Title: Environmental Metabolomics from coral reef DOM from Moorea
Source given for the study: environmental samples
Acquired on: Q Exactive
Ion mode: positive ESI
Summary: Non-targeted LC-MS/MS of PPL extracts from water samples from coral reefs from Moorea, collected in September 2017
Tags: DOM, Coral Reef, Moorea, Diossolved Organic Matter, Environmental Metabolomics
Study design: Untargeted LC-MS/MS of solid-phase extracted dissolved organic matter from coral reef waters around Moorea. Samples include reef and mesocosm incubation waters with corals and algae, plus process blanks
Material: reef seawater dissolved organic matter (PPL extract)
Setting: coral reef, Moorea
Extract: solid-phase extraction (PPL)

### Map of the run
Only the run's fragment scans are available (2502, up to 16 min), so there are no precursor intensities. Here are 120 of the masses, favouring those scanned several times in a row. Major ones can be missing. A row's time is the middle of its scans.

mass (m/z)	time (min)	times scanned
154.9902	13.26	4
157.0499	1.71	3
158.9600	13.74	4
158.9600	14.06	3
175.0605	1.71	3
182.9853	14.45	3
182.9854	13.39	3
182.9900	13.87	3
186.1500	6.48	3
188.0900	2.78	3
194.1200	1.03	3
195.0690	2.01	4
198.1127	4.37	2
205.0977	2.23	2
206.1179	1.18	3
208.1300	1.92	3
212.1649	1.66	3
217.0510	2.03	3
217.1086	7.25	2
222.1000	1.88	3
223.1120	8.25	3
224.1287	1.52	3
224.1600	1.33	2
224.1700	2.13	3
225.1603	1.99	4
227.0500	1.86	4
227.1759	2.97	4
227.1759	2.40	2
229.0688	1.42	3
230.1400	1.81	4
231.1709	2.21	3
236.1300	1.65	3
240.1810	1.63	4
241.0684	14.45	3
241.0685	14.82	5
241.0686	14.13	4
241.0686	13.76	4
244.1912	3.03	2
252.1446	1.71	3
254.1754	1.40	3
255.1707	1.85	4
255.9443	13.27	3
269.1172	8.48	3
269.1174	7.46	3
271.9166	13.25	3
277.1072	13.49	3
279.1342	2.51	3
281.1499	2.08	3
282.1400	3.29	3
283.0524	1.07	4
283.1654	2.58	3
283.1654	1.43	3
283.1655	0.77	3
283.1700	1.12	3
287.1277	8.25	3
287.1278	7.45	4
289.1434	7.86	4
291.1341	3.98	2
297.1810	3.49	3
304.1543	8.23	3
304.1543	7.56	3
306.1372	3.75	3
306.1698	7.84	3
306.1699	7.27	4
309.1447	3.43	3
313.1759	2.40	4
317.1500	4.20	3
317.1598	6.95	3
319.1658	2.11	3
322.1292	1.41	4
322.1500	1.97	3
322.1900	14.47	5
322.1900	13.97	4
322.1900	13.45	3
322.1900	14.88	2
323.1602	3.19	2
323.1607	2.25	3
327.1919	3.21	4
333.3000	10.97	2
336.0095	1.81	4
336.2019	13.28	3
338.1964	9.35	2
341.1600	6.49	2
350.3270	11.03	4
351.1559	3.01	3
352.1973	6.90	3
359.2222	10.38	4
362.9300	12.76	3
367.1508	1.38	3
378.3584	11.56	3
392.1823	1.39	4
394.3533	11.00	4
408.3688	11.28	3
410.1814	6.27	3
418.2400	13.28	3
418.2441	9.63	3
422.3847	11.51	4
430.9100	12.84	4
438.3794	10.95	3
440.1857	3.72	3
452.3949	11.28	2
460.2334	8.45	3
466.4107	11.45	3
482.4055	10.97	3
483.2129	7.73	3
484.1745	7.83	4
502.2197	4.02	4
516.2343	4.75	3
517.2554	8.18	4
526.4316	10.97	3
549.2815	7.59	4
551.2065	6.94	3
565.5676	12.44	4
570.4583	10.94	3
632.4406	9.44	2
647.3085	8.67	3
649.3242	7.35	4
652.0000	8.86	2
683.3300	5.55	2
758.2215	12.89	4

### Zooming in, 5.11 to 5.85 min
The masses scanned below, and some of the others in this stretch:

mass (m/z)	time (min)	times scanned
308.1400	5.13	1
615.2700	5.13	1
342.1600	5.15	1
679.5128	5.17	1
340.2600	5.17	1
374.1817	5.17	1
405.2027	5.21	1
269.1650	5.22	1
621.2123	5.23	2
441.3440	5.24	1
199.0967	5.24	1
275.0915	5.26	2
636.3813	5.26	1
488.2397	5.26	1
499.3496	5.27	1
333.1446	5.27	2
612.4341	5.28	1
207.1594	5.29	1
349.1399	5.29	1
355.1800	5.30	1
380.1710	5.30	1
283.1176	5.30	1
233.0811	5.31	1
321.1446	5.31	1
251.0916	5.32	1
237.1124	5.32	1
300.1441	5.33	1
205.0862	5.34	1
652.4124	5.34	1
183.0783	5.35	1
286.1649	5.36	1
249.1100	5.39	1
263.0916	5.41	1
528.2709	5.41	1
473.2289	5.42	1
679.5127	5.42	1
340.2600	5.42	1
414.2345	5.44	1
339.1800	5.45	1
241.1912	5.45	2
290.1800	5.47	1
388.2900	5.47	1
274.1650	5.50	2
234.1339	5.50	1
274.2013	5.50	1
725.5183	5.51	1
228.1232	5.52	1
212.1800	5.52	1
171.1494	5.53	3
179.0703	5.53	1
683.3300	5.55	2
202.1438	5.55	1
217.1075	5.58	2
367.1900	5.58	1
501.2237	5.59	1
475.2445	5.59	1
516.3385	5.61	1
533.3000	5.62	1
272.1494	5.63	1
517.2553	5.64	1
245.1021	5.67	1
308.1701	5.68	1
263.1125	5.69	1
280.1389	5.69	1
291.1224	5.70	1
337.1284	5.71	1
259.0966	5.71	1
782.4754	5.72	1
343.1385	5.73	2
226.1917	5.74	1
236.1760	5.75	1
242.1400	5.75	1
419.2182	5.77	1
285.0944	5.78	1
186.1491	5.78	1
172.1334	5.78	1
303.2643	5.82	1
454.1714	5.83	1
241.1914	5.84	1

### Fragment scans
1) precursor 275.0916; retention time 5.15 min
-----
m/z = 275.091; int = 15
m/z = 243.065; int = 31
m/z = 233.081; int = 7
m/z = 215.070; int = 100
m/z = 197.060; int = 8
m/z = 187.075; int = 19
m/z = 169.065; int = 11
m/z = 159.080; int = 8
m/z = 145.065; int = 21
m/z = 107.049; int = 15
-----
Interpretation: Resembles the [M]+ spectrum of Pelargonidin (Oc1ccc(-c2[o+]c3cc(O)cc(O)c3cc2O)cc1, m/z 271.0601); the precursor differs by +H4. Ion formula C15H15O5+. The formula is firmer than the structure.
Fragment ions:
275.091 C15H15O5+ precursor
243.065 C14H11O4+
233.081 C13H13O4+
215.070 C13H11O3+
197.060 C13H9O2+
187.075 C12H11O2+
169.065 C12H9O+
145.065 C10H9O+

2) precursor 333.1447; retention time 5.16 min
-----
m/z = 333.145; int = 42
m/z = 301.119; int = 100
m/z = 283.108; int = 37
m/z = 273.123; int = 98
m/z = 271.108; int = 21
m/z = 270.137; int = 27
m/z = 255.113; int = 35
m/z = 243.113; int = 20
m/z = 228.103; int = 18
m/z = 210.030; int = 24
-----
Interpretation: Likely formula C17H20N2O5 ([M+H]+, ion C17H21N2O5+).
Fragment ions:
333.145 C17H21N2O5+ precursor
301.119 C16H17N2O4+
283.108 C16H15N2O3+
273.123 C15H17N2O3+
271.108 C15H15N2O3+
270.137 C16H18N2O2+•
255.113 C15H15N2O2+
243.113 C14H15N2O2+
228.103 C14H14NO2+

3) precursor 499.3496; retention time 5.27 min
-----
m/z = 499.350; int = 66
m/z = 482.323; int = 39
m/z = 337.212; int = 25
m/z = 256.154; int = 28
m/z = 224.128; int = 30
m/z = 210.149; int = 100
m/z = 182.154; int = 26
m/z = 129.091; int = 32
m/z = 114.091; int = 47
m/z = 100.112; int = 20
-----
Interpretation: Likely formula C25H46N4O6 ([M+H]+, ion C25H47N4O6+). Class: Fatty Acyls.
Fragment ions:
499.350 C25H47N4O6+ precursor
482.323 C25H44N3O6+
337.212 C18H29N2O4+
256.154 C13H22NO4+
224.128 C12H18NO3+
210.149 C12H20NO2+
182.154 C11H20NO+
129.091 C7H13O2+
114.091 C6H12NO+
100.112 C6H14N+

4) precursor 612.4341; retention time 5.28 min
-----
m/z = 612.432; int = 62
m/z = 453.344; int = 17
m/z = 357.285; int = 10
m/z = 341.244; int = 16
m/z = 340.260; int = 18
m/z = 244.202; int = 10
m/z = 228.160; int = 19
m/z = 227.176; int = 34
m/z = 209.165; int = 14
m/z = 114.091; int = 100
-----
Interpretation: Likely formula C31H57N5O7 ([M+H]+, ion C31H58N5O7+).
Candidates for C31H57N5O7 [M+H]+, with the chance of each:
COC(=O)CCCCC(=O)NCCCCCC(=O)NCCCCCC(=O)NCCCCCC(=O)NCCCCCC(N)=O (in silico): 0.10
not listed: 0.90
Fragment ions:
612.432 C31H58N5O7+ precursor
453.344 C24H45N4O4+
341.244 C18H33N2O4+
340.260 C18H34N3O3+
244.202 C12H26N3O2+
228.160 C12H22NO3+
227.176 C12H23N2O2+
209.165 C12H21N2O+
114.091 C6H12NO+

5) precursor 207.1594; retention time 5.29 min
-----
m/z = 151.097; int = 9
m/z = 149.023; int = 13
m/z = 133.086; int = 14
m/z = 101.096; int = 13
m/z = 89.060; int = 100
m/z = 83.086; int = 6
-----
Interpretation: C10H22O4, seen as [M+H]+; assigned to Triethylene glycol monobutyl ether, CCCCOCCOCCOCCO. Class: Organooxygen compounds.
Candidates for C10H22O4 [M+H]+, with the chance of each:
Triethylene glycol monobutyl ether, CCCCOCCOCCOCCO: 0.96
not listed: 0.04
Fragment ions:
151.097 C6H15O4+ from *OCCOCCOCCO
133.086 C6H13O3+ from *CCOCCOCCO
101.096 C6H13O+ from *CCOCCCC
89.060 C4H9O2+ from *CCOCCO
83.086 C6H11+

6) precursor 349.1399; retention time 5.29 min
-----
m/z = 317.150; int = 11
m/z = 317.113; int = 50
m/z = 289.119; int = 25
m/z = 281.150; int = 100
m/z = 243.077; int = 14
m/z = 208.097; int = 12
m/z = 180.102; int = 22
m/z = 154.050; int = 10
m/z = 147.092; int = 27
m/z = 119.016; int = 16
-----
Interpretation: Likely formula C17H20N2O6 ([M+H]+, ion C17H21N2O6+).
Fragment ions:
317.113 C16H17N2O5+
289.119 C15H17N2O4+
243.077 C13H11N2O3+
208.097 C11H14NO3+
180.102 C10H14NO2+
154.050 C7H8NO3+
147.092 C9H11N2+

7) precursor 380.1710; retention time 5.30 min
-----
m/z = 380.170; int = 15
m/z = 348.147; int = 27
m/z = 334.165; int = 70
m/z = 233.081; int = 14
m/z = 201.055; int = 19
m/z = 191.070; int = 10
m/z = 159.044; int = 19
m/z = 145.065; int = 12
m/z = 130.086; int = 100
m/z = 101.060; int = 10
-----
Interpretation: The ion is C19H26NO7+. Class: Carboxylic acids and derivatives.
Fragment ions:
380.170 C19H26NO7+ precursor
334.165 C18H24NO5+
233.081 C13H13O4+
201.055 C12H9O3+
191.070 C11H11O3+
159.044 C10H7O2+
145.065 C10H9O+
130.086 C6H12NO2+
101.060 C5H9O2+

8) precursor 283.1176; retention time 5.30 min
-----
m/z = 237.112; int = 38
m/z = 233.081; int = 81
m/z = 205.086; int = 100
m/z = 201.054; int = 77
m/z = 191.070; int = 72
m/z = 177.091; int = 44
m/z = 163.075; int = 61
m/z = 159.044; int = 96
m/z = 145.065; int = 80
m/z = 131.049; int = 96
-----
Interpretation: Likely formula C14H18O6 ([M+H]+, ion C14H19O6+).
Fragment ions:
237.112 C13H17O4+
233.081 C13H13O4+
205.086 C12H13O3+
201.054 C12H9O3+
191.070 C11H11O3+
177.091 C11H13O2+
163.075 C10H11O2+
145.065 C10H9O+
131.049 C9H7O+

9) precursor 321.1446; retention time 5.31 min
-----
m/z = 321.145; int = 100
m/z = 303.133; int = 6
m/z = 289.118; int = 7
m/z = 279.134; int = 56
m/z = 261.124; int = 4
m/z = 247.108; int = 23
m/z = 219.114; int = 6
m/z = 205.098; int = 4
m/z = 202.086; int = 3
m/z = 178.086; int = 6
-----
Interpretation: Likely formula C16H20N2O5 ([M+H]+, ion C16H21N2O5+).
Fragment ions:
321.145 C16H21N2O5+ precursor
289.118 C15H17N2O4+
279.134 C14H19N2O4+
261.124 C14H17N2O3+
247.108 C13H15N2O3+
219.114 C12H15N2O2+
205.098 C11H13N2O2+
202.086 C12H12NO2+
178.086 C10H12NO2+

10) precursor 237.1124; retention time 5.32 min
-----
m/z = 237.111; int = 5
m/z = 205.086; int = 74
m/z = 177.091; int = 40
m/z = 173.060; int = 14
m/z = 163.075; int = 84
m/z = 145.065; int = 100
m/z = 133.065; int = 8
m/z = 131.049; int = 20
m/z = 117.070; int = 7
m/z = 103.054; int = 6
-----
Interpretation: The ion is C13H17O4+.
Fragment ions:
237.111 C13H17O4+ precursor
205.086 C12H13O3+
177.091 C11H13O2+
173.060 C11H9O2+
163.075 C10H11O2+
145.065 C10H9O+
133.065 C9H9O+
131.049 C9H7O+
117.070 C9H9+
103.054 C8H7+

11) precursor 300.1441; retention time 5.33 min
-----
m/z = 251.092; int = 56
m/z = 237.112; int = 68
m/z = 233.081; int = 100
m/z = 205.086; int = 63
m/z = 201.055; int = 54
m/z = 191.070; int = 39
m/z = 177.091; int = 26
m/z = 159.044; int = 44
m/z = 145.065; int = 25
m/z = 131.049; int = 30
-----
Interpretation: Elutes with scan 8, and together they fit one molecule, C14H18O6, as [M+H]+ there and [M+NH4]+ here. That would make the ion C14H22NO6+.
Fragment ions:
251.092 C13H15O5+
237.112 C13H17O4+
233.081 C13H13O4+
205.086 C12H13O3+
201.055 C12H9O3+
191.070 C11H11O3+
177.091 C11H13O2+
159.044 C10H7O2+
145.065 C10H9O+
131.049 C9H7O+

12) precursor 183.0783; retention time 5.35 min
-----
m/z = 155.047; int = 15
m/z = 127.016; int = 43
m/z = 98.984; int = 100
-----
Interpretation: C6H15O4P, seen as [M+H]+; assigned to Triethyl phosphate, CCOP(=O)(OCC)OCC. Class: Organic phosphoric acids and derivatives.
Candidates for C6H15O4P [M+H]+, with the chance of each:
Triethyl phosphate, CCOP(=O)(OCC)OCC: 0.98
not listed: 0.02
Fragment ions:
155.047 C4H12O4P+
127.016 C2H8O4P+
98.984 H4O4P+

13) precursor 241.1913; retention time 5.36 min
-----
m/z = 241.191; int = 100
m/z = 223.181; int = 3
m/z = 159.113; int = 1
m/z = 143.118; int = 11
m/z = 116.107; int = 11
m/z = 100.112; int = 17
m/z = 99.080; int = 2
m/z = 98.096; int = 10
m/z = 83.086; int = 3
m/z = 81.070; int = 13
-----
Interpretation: The ion is C13H25N2O2+.
Fragment ions:
241.191 C13H25N2O2+ precursor
223.181 C13H23N2O+
159.113 C7H15N2O2+
143.118 C7H15N2O+
116.107 C6H14NO+
100.112 C6H14N+
99.080 C6H11O+
98.096 C6H12N+
83.086 C6H11+
81.070 C6H9+

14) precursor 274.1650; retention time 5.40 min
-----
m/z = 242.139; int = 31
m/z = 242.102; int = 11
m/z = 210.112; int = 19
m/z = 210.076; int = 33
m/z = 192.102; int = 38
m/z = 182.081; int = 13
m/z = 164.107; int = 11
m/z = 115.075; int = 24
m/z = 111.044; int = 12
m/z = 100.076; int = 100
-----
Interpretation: Likely formula C13H23NO5 ([M+H]+, ion C13H24NO5+). Class: Fatty Acyls.
Fragment ions:
242.139 C12H20NO4+
210.112 C11H16NO3+
192.102 C11H14NO2+
164.107 C10H14NO+
115.075 C6H11O2+
111.044 C6H7O2+
100.076 C5H10NO+

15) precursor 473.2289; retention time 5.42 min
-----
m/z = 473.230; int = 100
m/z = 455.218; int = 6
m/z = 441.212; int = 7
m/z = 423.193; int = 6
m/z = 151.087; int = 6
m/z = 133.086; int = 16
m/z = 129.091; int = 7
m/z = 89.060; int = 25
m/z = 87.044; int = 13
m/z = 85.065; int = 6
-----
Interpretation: Losses from the precursor: H2O to 455.218. Ranked ion formulas (unconfirmed): C25H33N2O7+, score 0.80. If right, neutral C25H32N2O7, [M+H]+. If C25H33N2O7+: fragments: 455.218 C25H31N2O6+, 423.193 C24H27N2O5+, 151.087 C8H11N2O+, 129.091 C7H13O2+, 87.044 C4H7O2+, 85.065 C5H9O+. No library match.

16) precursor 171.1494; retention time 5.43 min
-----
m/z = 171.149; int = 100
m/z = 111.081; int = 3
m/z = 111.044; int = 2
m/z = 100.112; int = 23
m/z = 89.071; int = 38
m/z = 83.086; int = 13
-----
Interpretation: Likely formula C9H18N2O ([M+H]+, ion C9H19N2O+).
Candidates for C9H18N2O [M+H]+, with the chance of each:
1-Cyclohexyl-3-ethylurea, CCNC(=O)NC1CCCCC1: 0.12
2-amino-N-cyclohexylpropanamide, CC(N)C(=O)NC1CCCCC1: 0.07
not listed: 0.81
Fragment ions:
171.149 C9H19N2O+ precursor
111.081 C7H11O+
100.112 C6H14N+
89.071 C3H9N2O+
83.086 C6H11+

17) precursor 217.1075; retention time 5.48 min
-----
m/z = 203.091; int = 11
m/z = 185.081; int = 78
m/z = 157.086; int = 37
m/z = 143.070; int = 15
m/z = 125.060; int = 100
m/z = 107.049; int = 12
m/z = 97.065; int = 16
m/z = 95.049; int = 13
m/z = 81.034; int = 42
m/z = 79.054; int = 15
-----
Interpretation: The ion is C10H17O5+.
Fragment ions:
203.091 C9H15O5+
185.081 C9H13O4+
157.086 C8H13O3+
143.070 C7H11O3+
125.060 C7H9O2+
107.049 C7H7O+
97.065 C6H9O+
95.049 C6H7O+
81.034 C5H5O+
79.054 C6H7+

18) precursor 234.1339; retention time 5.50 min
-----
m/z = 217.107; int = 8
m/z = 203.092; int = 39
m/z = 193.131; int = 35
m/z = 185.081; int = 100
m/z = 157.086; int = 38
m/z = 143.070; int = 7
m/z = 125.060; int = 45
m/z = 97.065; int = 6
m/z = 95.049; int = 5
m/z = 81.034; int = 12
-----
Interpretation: The ion is C10H20NO5+.
Fragment ions:
217.107 C10H17O5+
203.092 C9H15O5+
185.081 C9H13O4+
157.086 C8H13O3+
143.070 C7H11O3+
125.060 C7H9O2+
97.065 C6H9O+
95.049 C6H7O+
81.034 C5H5O+

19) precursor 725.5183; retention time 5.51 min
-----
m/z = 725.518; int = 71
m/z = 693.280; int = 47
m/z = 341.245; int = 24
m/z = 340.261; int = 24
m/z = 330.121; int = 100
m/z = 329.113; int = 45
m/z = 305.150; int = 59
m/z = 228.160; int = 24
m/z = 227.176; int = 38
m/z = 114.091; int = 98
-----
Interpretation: Low-mass fragments fit 114.091 C6H12NO+. Formula: undetermined. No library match.

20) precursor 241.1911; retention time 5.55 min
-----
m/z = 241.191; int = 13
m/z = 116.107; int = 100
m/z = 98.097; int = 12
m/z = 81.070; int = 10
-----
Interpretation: The ion is C13H25N2O2+. Class: Organooxygen compounds.
Fragment ions:
241.191 C13H25N2O2+ precursor
116.107 C6H14NO+
98.097 C6H12N+
81.070 C6H9+

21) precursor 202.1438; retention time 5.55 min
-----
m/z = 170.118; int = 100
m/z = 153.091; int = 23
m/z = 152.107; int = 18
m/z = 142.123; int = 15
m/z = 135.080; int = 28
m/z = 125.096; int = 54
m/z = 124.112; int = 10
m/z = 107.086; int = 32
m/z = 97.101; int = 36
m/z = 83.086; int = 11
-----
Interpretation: The ion is C10H20NO3+. Class: Fatty Acyls.
Fragment ions:
170.118 C9H16NO2+
153.091 C9H13O2+
152.107 C9H14NO+
142.123 C8H16NO+
135.080 C9H11O+
125.096 C8H13O+
124.112 C8H14N+
107.086 C8H11+
97.101 C7H13+
83.086 C6H11+

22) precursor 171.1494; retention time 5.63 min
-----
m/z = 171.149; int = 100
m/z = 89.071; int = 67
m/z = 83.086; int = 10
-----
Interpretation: Likely formula C9H18N2O ([M+H]+, ion C9H19N2O+).
Candidates for C9H18N2O [M+H]+, with the chance of each:
2-amino-N-cyclohexylpropanamide, CC(N)C(=O)NC1CCCCC1: 0.08
2-(methylamino)-N-(1-methylcyclopentyl)acetamide, CNCC(=O)NC1(C)CCCC1: 0.04
1-Cyclohexyl-3-ethylurea, CCNC(=O)NC1CCCCC1: 0.04
not listed: 0.84
Fragment ions:
171.149 C9H19N2O+ precursor
89.071 C3H9N2O+
83.086 C6H11+

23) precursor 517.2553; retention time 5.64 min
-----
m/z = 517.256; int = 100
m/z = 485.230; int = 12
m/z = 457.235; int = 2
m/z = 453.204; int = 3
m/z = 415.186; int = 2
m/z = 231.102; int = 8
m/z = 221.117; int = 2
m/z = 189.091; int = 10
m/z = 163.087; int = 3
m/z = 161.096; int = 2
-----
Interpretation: Losses from the precursor: CH4O to 485.230, C2H4O2 to 457.235. Ranked ion formulas (unconfirmed): C27H37N2O8+, score 0.45. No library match.

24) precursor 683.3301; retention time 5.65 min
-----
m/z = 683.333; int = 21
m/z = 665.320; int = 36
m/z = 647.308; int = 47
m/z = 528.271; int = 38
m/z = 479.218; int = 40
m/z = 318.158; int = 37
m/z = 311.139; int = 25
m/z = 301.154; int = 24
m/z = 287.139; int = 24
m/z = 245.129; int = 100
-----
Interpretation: Losses from the precursor: H2O to 665.320, 2 H2O to 647.308. Ranked ion formulas (unconfirmed): C38H46F3N2O6+, score 0.85; C35H47N4O10+, score 0.09. If right, neutral C38H45F3N2O6, [M+H]+. If C38H46F3N2O6+: peaks explained: 665.320 C38H44F3N2O5+, 647.308 C38H42F3N2O4+, 479.218 C27H31N2O6+, 311.139 C18H19N2O3+, 301.154 C17H21N2O3+, 287.139 C16H19N2O3+, 245.129 C14H17N2O2+. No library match.

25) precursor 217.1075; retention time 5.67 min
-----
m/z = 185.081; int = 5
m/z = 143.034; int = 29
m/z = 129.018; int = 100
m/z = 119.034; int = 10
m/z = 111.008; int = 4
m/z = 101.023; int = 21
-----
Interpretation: Likely formula C10H16O5 ([M+H]+, ion C10H17O5+). Class: Keto acids and derivatives.
Fragment ions:
185.081 C9H13O4+
143.034 C6H7O4+
129.018 C5H5O4+
119.034 C4H7O4+
111.008 C5H3O3+
101.023 C4H5O3+

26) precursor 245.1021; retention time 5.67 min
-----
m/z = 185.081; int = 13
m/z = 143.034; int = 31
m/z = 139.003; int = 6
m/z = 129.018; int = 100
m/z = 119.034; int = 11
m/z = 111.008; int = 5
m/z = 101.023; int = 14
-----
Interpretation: The ion is C11H17O6+. Class: Carboxylic acids and derivatives.
Fragment ions:
185.081 C9H13O4+
143.034 C6H7O4+
129.018 C5H5O4+
119.034 C4H7O4+
111.008 C5H3O3+
101.023 C4H5O3+

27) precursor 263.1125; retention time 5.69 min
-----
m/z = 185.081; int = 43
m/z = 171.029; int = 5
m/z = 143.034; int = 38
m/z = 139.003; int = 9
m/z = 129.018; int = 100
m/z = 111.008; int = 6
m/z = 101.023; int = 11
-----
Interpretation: Likely formula C11H18O7 ([M+H]+, ion C11H19O7+). Class: Carboxylic acids and derivatives.
Candidates for C11H18O7 [M+H]+, with the chance of each:
CCCCOC(=O)CC(O)(CC(=O)OC)C(=O)O (in silico): 0.05
CCCCOC(=O)CC(O)(CC(=O)O)C(=O)OC (in silico): 0.04
CCCOC(=O)CC(O)(CC(=O)OC)C(=O)OC: 0.03
not listed: 0.88
Fragment ions:
185.081 C9H13O4+
143.034 C6H7O4+
129.018 C5H5O4+
111.008 C5H3O3+
101.023 C4H5O3+

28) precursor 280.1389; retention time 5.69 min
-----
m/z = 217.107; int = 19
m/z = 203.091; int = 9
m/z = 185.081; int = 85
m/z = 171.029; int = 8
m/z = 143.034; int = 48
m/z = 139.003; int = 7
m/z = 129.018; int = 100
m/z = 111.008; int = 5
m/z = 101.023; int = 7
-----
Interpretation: Appears at about the same time as scan 27, and the two masses fit one molecule, C11H18O7, as [M+H]+ there and [M+NH4]+ here. That would make the ion C11H22NO7+.
Candidates for C11H18O7 [M+NH4]+, with the chance of each:
CCCCOC(=O)CC(O)(CC(=O)OC)C(=O)O (in silico): 0.07
CCCCOC(=O)CC(O)(CC(=O)O)C(=O)OC (in silico): 0.06
not listed: 0.87
Fragment ions:
217.107 C10H17O5+
203.091 C9H15O5+
185.081 C9H13O4+
143.034 C6H7O4+
129.018 C5H5O4+
111.008 C5H3O3+
101.023 C4H5O3+

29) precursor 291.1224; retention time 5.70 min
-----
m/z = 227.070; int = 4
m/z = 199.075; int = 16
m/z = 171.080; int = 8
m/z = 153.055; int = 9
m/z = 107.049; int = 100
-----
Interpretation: Likely formula C16H18O5 ([M+H]+, ion C16H19O5+).
Fragment ions:
227.070 C14H11O3+
199.075 C13H11O2+
171.080 C12H11O+
153.055 C8H9O3+
107.049 C7H7O+

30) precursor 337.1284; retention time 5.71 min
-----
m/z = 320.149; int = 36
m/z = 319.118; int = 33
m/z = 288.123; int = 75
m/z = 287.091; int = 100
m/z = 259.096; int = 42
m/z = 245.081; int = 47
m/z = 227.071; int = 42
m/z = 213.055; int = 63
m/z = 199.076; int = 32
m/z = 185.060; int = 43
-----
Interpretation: The ion is C17H21O7+.
Candidates, with the chance of each:
COC(=O)C1C(=O)CC(C)(O)C(C(=O)OC)C1c1cccc(O)c1 as [M+H]+: 0.13
COc1cc(O)c2c(c1O)C(OC)C1CC(C)(O)C(O)C(O)C1C2=O as [M+H-H2O]+: 0.10
not listed: 0.77
Fragment ions:
319.118 C17H19O6+
287.091 C16H15O5+
259.096 C15H15O4+
245.081 C14H13O4+
227.071 C14H11O3+
199.076 C13H11O2+
185.060 C12H9O2+

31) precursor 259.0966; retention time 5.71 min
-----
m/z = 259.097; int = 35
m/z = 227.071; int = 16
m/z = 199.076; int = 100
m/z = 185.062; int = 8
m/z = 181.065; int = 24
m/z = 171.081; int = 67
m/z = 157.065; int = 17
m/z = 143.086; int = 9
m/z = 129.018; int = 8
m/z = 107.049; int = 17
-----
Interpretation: The ion is C15H15O4+.
Fragment ions:
259.097 C15H15O4+ precursor
227.071 C14H11O3+
199.076 C13H11O2+
181.065 C13H9O+
171.081 C12H11O+
157.065 C11H9O+
143.086 C11H11+
129.018 C5H5O4+
107.049 C7H7O+

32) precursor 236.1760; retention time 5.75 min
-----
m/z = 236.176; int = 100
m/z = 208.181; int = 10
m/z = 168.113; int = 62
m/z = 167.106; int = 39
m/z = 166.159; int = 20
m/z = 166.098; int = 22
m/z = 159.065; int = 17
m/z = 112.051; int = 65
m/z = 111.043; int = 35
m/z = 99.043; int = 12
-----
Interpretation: Likely formula C13H21N3O ([M+H]+, ion C13H22N3O+).
Fragment ions:
236.176 C13H22N3O+ precursor
208.181 C12H22N3+
168.113 C8H14N3O+
167.106 C8H13N3O+•
166.159 C11H20N+
166.098 C8H12N3O+
112.051 C4H6N3O+
111.043 C4H5N3O+•

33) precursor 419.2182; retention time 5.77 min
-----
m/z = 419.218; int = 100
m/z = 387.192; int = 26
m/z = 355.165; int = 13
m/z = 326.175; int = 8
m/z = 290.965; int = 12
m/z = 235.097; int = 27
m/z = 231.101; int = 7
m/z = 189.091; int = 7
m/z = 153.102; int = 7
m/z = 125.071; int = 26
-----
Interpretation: Best ion formula, uncertain: C22H31N2O6+.
Candidates for C22H30N2O6 [M+H]+, with the chance of each:
COCCNC(=O)COc1ccc(OCCNCC(O)COc2ccccc2)cc1: 0.07
COCCNC(=O)CC1CC2c3cc(NC(=O)CC4CC4)ccc3OC2C(CO)O1: 0.04
not listed: 0.89
Fragment ions:
419.218 C22H31N2O6+ precursor
387.192 C21H27N2O5+
355.165 C20H23N2O4+
326.175 C20H24NO3+
235.097 C13H15O4+
231.101 C14H15O3+
189.091 C12H13O2+
153.102 C8H13N2O+
125.071 C6H9N2O+

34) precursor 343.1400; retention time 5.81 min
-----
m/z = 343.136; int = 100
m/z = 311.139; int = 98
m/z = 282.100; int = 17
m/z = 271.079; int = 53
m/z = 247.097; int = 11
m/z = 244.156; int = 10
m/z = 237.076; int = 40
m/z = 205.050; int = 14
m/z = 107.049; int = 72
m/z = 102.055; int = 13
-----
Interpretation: Low-mass fragments fit 107.049 C7H7O+, 102.055 C4H8NO2+. Formula: undetermined. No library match.

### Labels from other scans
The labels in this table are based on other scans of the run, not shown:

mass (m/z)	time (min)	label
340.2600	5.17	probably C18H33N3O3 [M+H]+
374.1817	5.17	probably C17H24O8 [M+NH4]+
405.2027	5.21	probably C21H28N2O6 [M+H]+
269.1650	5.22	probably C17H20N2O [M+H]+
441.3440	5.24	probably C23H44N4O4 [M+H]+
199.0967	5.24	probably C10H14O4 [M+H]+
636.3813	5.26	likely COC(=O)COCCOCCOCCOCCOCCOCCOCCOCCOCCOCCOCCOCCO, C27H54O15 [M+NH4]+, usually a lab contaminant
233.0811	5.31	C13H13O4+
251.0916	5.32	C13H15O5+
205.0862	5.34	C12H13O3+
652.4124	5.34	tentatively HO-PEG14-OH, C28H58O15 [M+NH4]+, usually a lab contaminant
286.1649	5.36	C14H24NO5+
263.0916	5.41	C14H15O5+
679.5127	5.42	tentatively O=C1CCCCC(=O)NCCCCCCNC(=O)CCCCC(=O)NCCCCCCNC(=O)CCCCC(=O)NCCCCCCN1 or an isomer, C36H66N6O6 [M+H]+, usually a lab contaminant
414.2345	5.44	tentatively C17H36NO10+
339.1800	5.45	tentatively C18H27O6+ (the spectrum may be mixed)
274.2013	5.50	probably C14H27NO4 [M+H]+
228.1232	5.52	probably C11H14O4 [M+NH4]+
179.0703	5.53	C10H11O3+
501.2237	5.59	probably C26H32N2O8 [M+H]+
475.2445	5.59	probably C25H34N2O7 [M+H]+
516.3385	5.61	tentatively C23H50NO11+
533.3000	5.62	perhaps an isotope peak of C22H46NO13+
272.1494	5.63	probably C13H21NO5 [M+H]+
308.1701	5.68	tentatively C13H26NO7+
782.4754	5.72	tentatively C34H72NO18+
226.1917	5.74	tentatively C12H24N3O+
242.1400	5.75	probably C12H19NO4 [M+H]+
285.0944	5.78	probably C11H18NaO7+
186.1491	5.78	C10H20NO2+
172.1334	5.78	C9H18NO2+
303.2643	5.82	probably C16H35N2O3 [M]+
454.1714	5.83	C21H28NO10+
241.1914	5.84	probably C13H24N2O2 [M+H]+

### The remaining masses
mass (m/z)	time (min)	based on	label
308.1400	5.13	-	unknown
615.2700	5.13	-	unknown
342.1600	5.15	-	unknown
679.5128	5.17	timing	probably [2M+H]+ of the molecule that gives 340.2600 (C18H33N3O3)
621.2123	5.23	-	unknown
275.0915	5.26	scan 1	C15H15O5+
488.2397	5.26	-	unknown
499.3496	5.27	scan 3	probably C25H46N4O6 [M+H]+
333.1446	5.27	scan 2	probably C17H20N2O5 [M+H]+
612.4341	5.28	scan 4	probably C31H57N5O7 [M+H]+
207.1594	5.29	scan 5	Triethylene glycol monobutyl ether, C10H22O4 [M+H]+, usually a lab contaminant
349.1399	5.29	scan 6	probably C17H20N2O6 [M+H]+
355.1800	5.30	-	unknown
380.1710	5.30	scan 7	C19H26NO7+
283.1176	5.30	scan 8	probably C14H18O6 [M+H]+
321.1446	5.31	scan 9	probably C16H20N2O5 [M+H]+
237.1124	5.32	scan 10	C13H17O4+
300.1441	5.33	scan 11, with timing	probably [M+NH4]+ of the molecule that gives 283.1176 (C14H18O6)
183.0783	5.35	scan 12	Triethyl phosphate, C6H15O4P [M+H]+, usually a lab contaminant
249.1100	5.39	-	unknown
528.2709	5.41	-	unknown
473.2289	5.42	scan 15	unknown
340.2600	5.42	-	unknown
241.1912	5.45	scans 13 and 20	C13H25N2O2+
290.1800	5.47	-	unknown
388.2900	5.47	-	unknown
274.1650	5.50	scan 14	probably C13H23NO5 [M+H]+
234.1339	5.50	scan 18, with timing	probably [M+NH4]+ of the molecule that gives 217.1075 (C10H16O5)
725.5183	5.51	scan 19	unknown
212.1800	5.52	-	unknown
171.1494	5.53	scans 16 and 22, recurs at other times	probably C9H18N2O [M+H]+ (perhaps background, or a peak's tail)
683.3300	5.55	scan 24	unknown
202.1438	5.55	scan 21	C10H20NO3+
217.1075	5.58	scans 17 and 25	probably C10H16O5 [M+H]+
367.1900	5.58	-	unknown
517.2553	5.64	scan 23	unknown
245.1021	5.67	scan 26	C11H17O6+
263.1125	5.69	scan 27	probably C11H18O7 [M+H]+
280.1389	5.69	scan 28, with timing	probably C11H18O7 [M+NH4]+, though it may just be [M+2Na-H]+ of the molecule that gives 236.1760 (C13H21N3O)
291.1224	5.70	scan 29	probably C16H18O5 [M+H]+
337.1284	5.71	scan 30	C17H21O7+
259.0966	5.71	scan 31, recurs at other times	C15H15O4+ (perhaps background, or a peak's tail)
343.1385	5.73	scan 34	unknown
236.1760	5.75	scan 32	probably C13H21N3O [M+H]+
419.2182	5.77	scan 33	tentatively C22H31N2O6+

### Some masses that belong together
- At 5.17 min, 2 masses probably come from one molecule, C18H33N3O3: 340.2600 [M+H]+ and 679.5128 [2M+H]+.
- At 5.30 min, 2 masses probably come from one molecule, C14H18O6: 283.1176 [M+H]+ and 300.1441 [M+NH4]+.
- At 5.58 min, 2 masses probably come from one molecule, C10H16O5: 217.1075 [M+H]+ and 234.1339 [M+NH4]+.